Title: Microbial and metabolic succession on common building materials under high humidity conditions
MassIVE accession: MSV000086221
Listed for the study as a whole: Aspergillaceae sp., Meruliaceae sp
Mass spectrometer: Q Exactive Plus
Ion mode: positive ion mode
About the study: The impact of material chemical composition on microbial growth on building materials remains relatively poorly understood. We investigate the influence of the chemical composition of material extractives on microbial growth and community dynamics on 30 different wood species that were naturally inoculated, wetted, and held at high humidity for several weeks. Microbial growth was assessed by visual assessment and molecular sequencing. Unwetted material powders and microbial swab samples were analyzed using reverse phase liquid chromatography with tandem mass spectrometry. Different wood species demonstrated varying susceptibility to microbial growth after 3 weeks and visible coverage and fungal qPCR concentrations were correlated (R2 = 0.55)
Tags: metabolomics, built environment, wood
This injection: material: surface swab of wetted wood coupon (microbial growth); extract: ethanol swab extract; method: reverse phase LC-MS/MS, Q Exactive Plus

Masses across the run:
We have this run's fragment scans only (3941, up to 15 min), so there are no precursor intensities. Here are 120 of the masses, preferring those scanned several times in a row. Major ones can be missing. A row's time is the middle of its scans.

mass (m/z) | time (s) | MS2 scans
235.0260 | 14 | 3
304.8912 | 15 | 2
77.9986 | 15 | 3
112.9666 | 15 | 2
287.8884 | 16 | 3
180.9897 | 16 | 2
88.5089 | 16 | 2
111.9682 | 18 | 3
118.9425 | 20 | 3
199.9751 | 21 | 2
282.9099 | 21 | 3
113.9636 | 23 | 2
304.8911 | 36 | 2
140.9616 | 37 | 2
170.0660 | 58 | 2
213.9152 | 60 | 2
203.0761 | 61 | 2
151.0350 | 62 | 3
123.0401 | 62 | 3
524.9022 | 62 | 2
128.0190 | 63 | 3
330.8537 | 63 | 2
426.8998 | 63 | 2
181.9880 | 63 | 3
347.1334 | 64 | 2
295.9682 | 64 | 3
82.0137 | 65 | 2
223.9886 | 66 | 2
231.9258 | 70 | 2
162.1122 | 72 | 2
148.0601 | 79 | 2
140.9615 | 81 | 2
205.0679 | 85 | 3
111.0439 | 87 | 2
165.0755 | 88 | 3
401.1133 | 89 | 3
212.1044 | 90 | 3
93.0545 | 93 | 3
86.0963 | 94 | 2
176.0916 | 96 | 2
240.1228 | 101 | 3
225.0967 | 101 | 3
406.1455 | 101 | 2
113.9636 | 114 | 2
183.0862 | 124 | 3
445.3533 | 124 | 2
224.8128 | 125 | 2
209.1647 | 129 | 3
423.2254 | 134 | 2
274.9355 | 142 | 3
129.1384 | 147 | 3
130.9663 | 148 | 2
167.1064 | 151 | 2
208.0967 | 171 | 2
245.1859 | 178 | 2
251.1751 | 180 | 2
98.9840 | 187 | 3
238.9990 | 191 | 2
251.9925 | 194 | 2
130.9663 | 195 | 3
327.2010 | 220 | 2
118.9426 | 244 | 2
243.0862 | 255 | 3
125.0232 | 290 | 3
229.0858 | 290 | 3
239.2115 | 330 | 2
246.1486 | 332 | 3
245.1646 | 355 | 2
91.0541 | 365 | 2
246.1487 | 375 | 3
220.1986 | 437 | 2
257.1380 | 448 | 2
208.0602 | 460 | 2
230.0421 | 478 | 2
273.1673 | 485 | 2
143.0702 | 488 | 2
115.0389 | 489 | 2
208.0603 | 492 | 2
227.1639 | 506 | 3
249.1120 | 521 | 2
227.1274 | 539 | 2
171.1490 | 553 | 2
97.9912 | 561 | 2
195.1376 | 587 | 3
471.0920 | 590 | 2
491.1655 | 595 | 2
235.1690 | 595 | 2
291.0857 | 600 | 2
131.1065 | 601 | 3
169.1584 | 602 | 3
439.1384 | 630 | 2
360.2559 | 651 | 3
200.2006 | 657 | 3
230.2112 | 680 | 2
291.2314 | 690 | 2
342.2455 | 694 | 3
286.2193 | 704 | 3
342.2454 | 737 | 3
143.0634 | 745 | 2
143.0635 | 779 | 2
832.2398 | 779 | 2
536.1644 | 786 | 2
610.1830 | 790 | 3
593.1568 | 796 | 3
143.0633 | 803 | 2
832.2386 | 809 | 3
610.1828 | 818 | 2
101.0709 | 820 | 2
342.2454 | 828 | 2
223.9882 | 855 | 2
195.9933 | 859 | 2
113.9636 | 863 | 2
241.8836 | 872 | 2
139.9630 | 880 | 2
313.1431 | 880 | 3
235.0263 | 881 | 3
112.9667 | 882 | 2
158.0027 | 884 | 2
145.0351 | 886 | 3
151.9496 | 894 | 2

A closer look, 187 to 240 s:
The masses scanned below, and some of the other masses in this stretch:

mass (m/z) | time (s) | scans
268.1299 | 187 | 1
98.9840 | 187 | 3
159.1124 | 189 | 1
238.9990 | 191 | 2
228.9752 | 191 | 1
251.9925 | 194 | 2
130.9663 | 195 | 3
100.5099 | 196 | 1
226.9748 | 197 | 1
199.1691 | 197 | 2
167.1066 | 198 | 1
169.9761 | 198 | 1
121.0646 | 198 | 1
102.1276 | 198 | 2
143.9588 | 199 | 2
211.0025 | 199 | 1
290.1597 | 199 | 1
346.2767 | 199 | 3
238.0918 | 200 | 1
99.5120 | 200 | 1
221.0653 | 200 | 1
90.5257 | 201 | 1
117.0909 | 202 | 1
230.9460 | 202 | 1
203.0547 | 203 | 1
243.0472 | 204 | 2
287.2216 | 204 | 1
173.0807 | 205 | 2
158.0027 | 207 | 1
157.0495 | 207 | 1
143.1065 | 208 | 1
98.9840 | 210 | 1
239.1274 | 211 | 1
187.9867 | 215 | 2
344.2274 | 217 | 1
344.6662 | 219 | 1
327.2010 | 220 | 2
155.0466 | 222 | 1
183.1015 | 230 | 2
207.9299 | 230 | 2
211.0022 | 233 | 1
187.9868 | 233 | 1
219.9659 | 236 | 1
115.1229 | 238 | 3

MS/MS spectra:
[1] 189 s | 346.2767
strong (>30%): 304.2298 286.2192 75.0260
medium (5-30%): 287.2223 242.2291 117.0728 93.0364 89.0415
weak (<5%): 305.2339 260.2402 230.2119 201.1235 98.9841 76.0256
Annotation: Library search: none. Formula candidates: C19H40NO2S+, score 0.75. Top candidate: [M+H]+ of C19H39NO2S. Under C19H40NO2S+: fragment formulas: 304.2298 C16H34NO2S+, 286.2192 C16H32NOS+, 117.0728 C6H13S+, 93.0364 C3H9OS+, 89.0415 C4H9S+, 75.0260 C3H7S+. Mass differences fit C3H6 to 304.2298.

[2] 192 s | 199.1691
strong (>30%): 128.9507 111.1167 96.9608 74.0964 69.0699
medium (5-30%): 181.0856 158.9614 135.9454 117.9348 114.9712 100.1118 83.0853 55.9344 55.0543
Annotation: Likely formula C12H22O2 ([M+H]+, ion C12H23O2+).

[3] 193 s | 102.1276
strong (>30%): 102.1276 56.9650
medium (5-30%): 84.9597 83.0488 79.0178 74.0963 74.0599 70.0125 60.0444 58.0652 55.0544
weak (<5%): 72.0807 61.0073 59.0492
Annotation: Composition C6H16N+; not identified further.

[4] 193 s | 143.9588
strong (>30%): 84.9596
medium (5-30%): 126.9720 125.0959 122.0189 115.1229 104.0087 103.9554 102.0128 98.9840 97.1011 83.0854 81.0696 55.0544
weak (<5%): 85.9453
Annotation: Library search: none. No confident formula.

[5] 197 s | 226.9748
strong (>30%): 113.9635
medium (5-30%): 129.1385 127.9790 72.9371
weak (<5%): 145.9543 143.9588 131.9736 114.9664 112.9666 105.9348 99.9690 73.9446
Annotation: Reads as inorganic or metal-containing ion.

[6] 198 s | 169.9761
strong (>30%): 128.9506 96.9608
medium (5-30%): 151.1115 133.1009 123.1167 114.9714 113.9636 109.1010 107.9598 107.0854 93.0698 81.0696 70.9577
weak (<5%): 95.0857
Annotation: Likely iron adduct ion: FeC4H6N2O2+.

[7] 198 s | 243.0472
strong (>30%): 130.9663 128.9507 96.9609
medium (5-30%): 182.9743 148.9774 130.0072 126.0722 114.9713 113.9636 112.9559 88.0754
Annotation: Composition C8H12NaO7+; not identified further. This ion alone may not settle the call. Some main peaks are unassigned, so the spectrum may be mixed.

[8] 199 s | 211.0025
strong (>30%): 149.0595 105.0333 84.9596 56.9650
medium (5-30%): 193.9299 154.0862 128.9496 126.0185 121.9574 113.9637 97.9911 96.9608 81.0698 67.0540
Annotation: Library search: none. No confident formula.

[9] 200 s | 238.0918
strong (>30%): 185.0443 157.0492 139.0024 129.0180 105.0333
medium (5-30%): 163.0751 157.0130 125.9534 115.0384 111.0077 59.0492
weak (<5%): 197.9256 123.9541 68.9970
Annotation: Likely formula C8H12O7 ([M+NH4]+, ion C8H16NO7+). Class: Carboxylic acids and derivatives.
Structure candidates for C8H12O7 [M+NH4]+, most likely first:
- 2-(2-ethoxy-2-oxoethyl)-2-hydroxybutanedioic acid, CCOC(=O)CC(O)(CC(=O)O)C(=O)O: 24%
- 3-ethoxycarbonyl-3-hydroxypentanedioic acid, CCOC(=O)C(O)(CC(=O)O)CC(=O)O: 6%
- something else: 70%
Peaks:
- 59.0492 C3H7O+
- 105.0333 C7H5O+
- 111.0077 C5H3O3+
- 115.0384 C5H7O3+
- 129.0180 C5H5O4+
- 157.0130 C6H5O5+
- 157.0492 C7H9O4+
- 185.0443 C8H9O5+

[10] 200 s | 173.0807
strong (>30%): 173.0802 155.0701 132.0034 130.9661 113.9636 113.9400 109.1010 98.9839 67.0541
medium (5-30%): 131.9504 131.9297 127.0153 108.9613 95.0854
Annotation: Best ion formula, uncertain: C8H13O4+. The call may need more than this one scan. Some main peaks are unassigned, so the spectrum may be mixed.

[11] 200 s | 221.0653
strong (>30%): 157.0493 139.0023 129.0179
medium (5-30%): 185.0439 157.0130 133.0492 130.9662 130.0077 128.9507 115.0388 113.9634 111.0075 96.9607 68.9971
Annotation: Appears at about the same time as scan 9, and the two masses fit one molecule, C8H12O7, as [M+NH4]+ there and [M+H]+ here. So this ion is probably C8H13O7+.
Structure candidates for C8H12O7 [M+H]+, most likely first:
- 2-(2-ethoxy-2-oxoethyl)-2-hydroxybutanedioic acid, CCOC(=O)CC(O)(CC(=O)O)C(=O)O: 40%
- Citronensauredimethylester, COC(=O)CC(O)(CC(=O)OC)C(=O)O: 4%
- 3-ethoxycarbonyl-3-hydroxypentanedioic acid, CCOC(=O)C(O)(CC(=O)O)CC(=O)O: 3%
- something else: 53%
Peaks:
- 68.9971 C3HO2+
- 111.0075 C5H3O3+
- 115.0388 C5H7O3+
- 129.0179 C5H5O4+
- 133.0492 C5H9O4+
- 157.0130 C6H5O5+
- 157.0493 C7H9O4+
- 185.0439 C8H9O5+

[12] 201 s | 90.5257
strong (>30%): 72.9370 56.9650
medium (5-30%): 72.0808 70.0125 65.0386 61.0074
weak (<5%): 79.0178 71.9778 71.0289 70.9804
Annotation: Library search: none. No confident formula.

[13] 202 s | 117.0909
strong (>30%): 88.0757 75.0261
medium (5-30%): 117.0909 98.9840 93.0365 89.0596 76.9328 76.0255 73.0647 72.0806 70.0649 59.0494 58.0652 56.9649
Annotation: Best ion formula, uncertain: C6H13O2+. Some main peaks are unassigned, so the spectrum may be mixed.

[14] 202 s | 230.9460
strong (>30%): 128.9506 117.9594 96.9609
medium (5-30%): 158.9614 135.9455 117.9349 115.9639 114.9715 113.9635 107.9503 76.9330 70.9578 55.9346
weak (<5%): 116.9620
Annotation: Reads as inorganic or metal-containing ion.

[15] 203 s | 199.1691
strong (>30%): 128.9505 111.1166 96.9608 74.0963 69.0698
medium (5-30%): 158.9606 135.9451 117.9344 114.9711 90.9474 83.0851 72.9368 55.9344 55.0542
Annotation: Likely formula C12H22O2 ([M+H]+, ion C12H23O2+).

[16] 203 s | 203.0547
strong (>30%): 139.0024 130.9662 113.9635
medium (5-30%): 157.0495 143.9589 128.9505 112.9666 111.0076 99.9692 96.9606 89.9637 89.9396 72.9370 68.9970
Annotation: Comes out with scan 9, and together they fit one molecule, C8H12O7, as [M+NH4]+ there and [M+H-H2O]+ here. So this ion is probably C8H11O6+.

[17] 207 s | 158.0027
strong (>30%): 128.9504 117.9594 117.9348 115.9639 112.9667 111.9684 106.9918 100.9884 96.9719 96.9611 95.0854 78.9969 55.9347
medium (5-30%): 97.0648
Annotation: Reads as inorganic or metal-containing ion.

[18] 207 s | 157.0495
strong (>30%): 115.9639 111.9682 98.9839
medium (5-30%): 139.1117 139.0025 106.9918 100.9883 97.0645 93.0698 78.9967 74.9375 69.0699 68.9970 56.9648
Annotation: Composition C7H9O4+; not identified further. This ion alone may not settle the call. Some main peaks are unassigned, so the spectrum may be mixed.

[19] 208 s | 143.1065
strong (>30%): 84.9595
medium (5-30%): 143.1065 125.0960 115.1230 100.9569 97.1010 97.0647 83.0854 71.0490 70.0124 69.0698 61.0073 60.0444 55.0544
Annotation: Likely formula C8H14O2 ([M+H]+, ion C8H15O2+). Some main peaks are unassigned, so the spectrum may be mixed.

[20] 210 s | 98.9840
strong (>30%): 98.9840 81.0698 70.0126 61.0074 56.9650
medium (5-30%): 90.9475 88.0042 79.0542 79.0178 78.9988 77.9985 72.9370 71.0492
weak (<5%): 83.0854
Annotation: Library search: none. No confident formula.

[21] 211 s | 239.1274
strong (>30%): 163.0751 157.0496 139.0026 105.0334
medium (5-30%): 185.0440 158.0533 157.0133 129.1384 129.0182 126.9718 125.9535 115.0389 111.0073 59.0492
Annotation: Likely formula C13H18O4 ([M+H]+, ion C13H19O4+). Class: Benzene and substituted derivatives.
Structure candidates for C13H18O4 [M+H]+, most likely first:
- 1-(2-hydroxypropoxy)propan-2-yl benzoate, CC(O)COCC(C)OC(=O)c1ccccc1: 16%
- 2-(2-hydroxypropoxy)propyl benzoate, CC(O)COC(C)COC(=O)c1ccccc1: 3%
- 1-(1-hydroxypropan-2-yloxy)propan-2-yl benzoate, CC(CO)OCC(C)OC(=O)c1ccccc1: 3%
- something else: 78%
Peaks:
- 59.0492 C3H7O+
- 105.0334 C7H5O+
- 111.0073 C5H3O3+
- 115.0389 C5H7O3+
- 129.0182 C5H5O4+
- 157.0496 C7H9O4+
- 163.0751 C10H11O2+

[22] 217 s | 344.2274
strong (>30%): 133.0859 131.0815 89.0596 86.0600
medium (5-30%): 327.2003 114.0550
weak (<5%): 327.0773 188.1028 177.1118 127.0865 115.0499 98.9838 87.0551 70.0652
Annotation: Composition C14H34NO8+; not identified further.
Peaks:
- 89.0596 C4H9O2+
- 133.0859 C6H13O3+
- 177.1118 C8H17O4+
- 327.2003 C14H31O8+

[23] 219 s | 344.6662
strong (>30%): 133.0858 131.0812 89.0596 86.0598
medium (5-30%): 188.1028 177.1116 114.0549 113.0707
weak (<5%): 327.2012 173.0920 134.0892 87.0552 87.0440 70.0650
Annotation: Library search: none. No confident formula. Fragments with one fitting formula: 133.0858 C6H13O3+, 131.0812 C5H11N2O2+, 114.0549 C5H8NO2+, 113.0707 C5H9N2O+, 89.0596 C4H9O2+, 86.0598 C4H8NO+.

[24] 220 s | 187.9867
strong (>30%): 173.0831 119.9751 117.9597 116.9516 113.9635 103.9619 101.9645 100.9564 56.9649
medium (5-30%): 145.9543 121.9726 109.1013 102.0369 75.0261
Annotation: Reads as inorganic or metal-containing ion.

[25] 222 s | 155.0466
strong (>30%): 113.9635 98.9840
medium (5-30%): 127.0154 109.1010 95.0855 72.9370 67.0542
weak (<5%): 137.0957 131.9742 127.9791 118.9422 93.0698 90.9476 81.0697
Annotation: [M+H]+ of C4H11O4P; probably Diethyl hydrogen phosphate, CCOP(=O)(O)OCC or a near isomer. Class: Organic phosphoric acids and derivatives.
Structure candidates for C4H11O4P [M+H]+, most likely first:
- Diethyl hydrogen phosphate, CCOP(=O)(O)OCC: 45%
- something else: 55%
Peaks:
- 98.9840 H4O4P+
- 127.0154 C2H8O4P+

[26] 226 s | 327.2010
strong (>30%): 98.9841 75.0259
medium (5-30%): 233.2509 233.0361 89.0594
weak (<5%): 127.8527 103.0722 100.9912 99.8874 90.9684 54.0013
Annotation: Composition C14H31O8+; not identified further. Some main peaks are unassigned, so the spectrum may be mixed.

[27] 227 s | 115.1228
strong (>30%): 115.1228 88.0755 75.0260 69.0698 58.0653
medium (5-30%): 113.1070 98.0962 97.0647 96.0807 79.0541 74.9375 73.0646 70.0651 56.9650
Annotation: Composition C6H15N2+; not identified further.

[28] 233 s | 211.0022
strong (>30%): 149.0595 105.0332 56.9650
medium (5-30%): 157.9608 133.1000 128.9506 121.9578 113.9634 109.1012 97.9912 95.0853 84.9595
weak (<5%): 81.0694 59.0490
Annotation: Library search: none. No confident formula.

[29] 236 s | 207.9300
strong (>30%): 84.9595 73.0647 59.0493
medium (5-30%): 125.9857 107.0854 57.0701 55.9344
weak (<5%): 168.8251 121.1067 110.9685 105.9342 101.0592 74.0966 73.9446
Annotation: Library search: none. No confident formula.

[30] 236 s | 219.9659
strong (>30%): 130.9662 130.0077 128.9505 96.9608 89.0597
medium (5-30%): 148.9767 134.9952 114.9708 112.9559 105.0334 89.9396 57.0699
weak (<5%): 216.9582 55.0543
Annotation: Likely iron adduct ion: FeC5H8O6+.

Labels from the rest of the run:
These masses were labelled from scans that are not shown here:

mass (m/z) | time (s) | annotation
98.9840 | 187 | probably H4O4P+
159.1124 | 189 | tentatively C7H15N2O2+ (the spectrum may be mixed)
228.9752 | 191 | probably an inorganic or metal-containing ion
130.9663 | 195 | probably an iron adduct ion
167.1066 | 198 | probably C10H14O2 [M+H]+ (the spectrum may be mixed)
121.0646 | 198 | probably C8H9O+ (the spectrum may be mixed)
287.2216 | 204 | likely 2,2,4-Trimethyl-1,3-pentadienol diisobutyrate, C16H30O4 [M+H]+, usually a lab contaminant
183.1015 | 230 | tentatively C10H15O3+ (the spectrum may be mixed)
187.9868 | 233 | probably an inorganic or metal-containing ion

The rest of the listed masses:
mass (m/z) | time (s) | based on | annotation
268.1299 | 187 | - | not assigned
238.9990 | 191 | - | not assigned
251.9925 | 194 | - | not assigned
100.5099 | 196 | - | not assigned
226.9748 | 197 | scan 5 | probably an inorganic or metal-containing ion
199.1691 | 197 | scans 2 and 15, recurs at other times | probably C12H22O2 [M+H]+ (perhaps background, or a peak's tail)
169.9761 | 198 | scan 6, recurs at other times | probably an iron adduct ion (perhaps background, or a peak's tail)
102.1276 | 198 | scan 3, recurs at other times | probably C6H16N+ (perhaps background, or a peak's tail)
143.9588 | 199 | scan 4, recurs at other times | not assigned (perhaps background, or a peak's tail)
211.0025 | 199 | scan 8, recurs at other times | not assigned (perhaps background, or a peak's tail)
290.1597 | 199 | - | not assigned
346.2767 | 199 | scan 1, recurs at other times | not assigned (perhaps background, or a peak's tail)
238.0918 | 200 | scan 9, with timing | probably [M+NH4]+ of the molecule that gives 221.0653 (C8H12O7)
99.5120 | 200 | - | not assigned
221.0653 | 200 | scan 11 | probably C8H12O7 [M+H]+
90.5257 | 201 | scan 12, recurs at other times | not assigned (perhaps background, or a peak's tail)
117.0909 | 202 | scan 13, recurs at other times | tentatively C6H13O2+ (the spectrum may be mixed) (perhaps background, or a peak's tail)
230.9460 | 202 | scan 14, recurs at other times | probably an inorganic or metal-containing ion (perhaps background, or a peak's tail)
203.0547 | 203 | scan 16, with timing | probably [M+H-H2O]+ of the molecule that gives 221.0653 (C8H12O7)
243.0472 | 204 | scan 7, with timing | probably [M+Na]+ of the molecule that gives 221.0653 (C8H12O7)
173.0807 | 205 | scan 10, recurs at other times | tentatively C8H13O4+ (the spectrum may be mixed) (perhaps background, or a peak's tail)
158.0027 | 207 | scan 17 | probably an inorganic or metal-containing ion
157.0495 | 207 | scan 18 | probably C7H9O4+ (the spectrum may be mixed)
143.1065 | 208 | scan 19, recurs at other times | probably C8H14O2 [M+H]+ (the spectrum may be mixed) (perhaps background, or a peak's tail)
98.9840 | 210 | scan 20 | not assigned
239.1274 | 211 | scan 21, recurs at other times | probably C13H18O4 [M+H]+ (perhaps background, or a peak's tail)
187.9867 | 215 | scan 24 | probably an inorganic or metal-containing ion
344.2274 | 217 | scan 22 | C14H34NO8+
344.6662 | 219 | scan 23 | not assigned
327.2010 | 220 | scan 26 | probably C14H31O8+ (the spectrum may be mixed)
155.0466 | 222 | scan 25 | likely Diethyl hydrogen phosphate or an isomer, C4H11O4P [M+H]+, usually a lab contaminant
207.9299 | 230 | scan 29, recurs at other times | not assigned (perhaps background, or a peak's tail)
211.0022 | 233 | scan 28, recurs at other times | not assigned (perhaps background, or a peak's tail)
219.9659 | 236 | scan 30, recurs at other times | probably an iron adduct ion (perhaps background, or a peak's tail)
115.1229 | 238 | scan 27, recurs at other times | probably C6H15N2+ (perhaps background, or a peak's tail)

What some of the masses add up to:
- At 200 s, 4 masses probably come from one molecule, C8H12O7: 221.0653 [M+H]+, 243.0472 [M+Na]+, 238.0918 [M+NH4]+ and 203.0547 [M+H-H2O]+.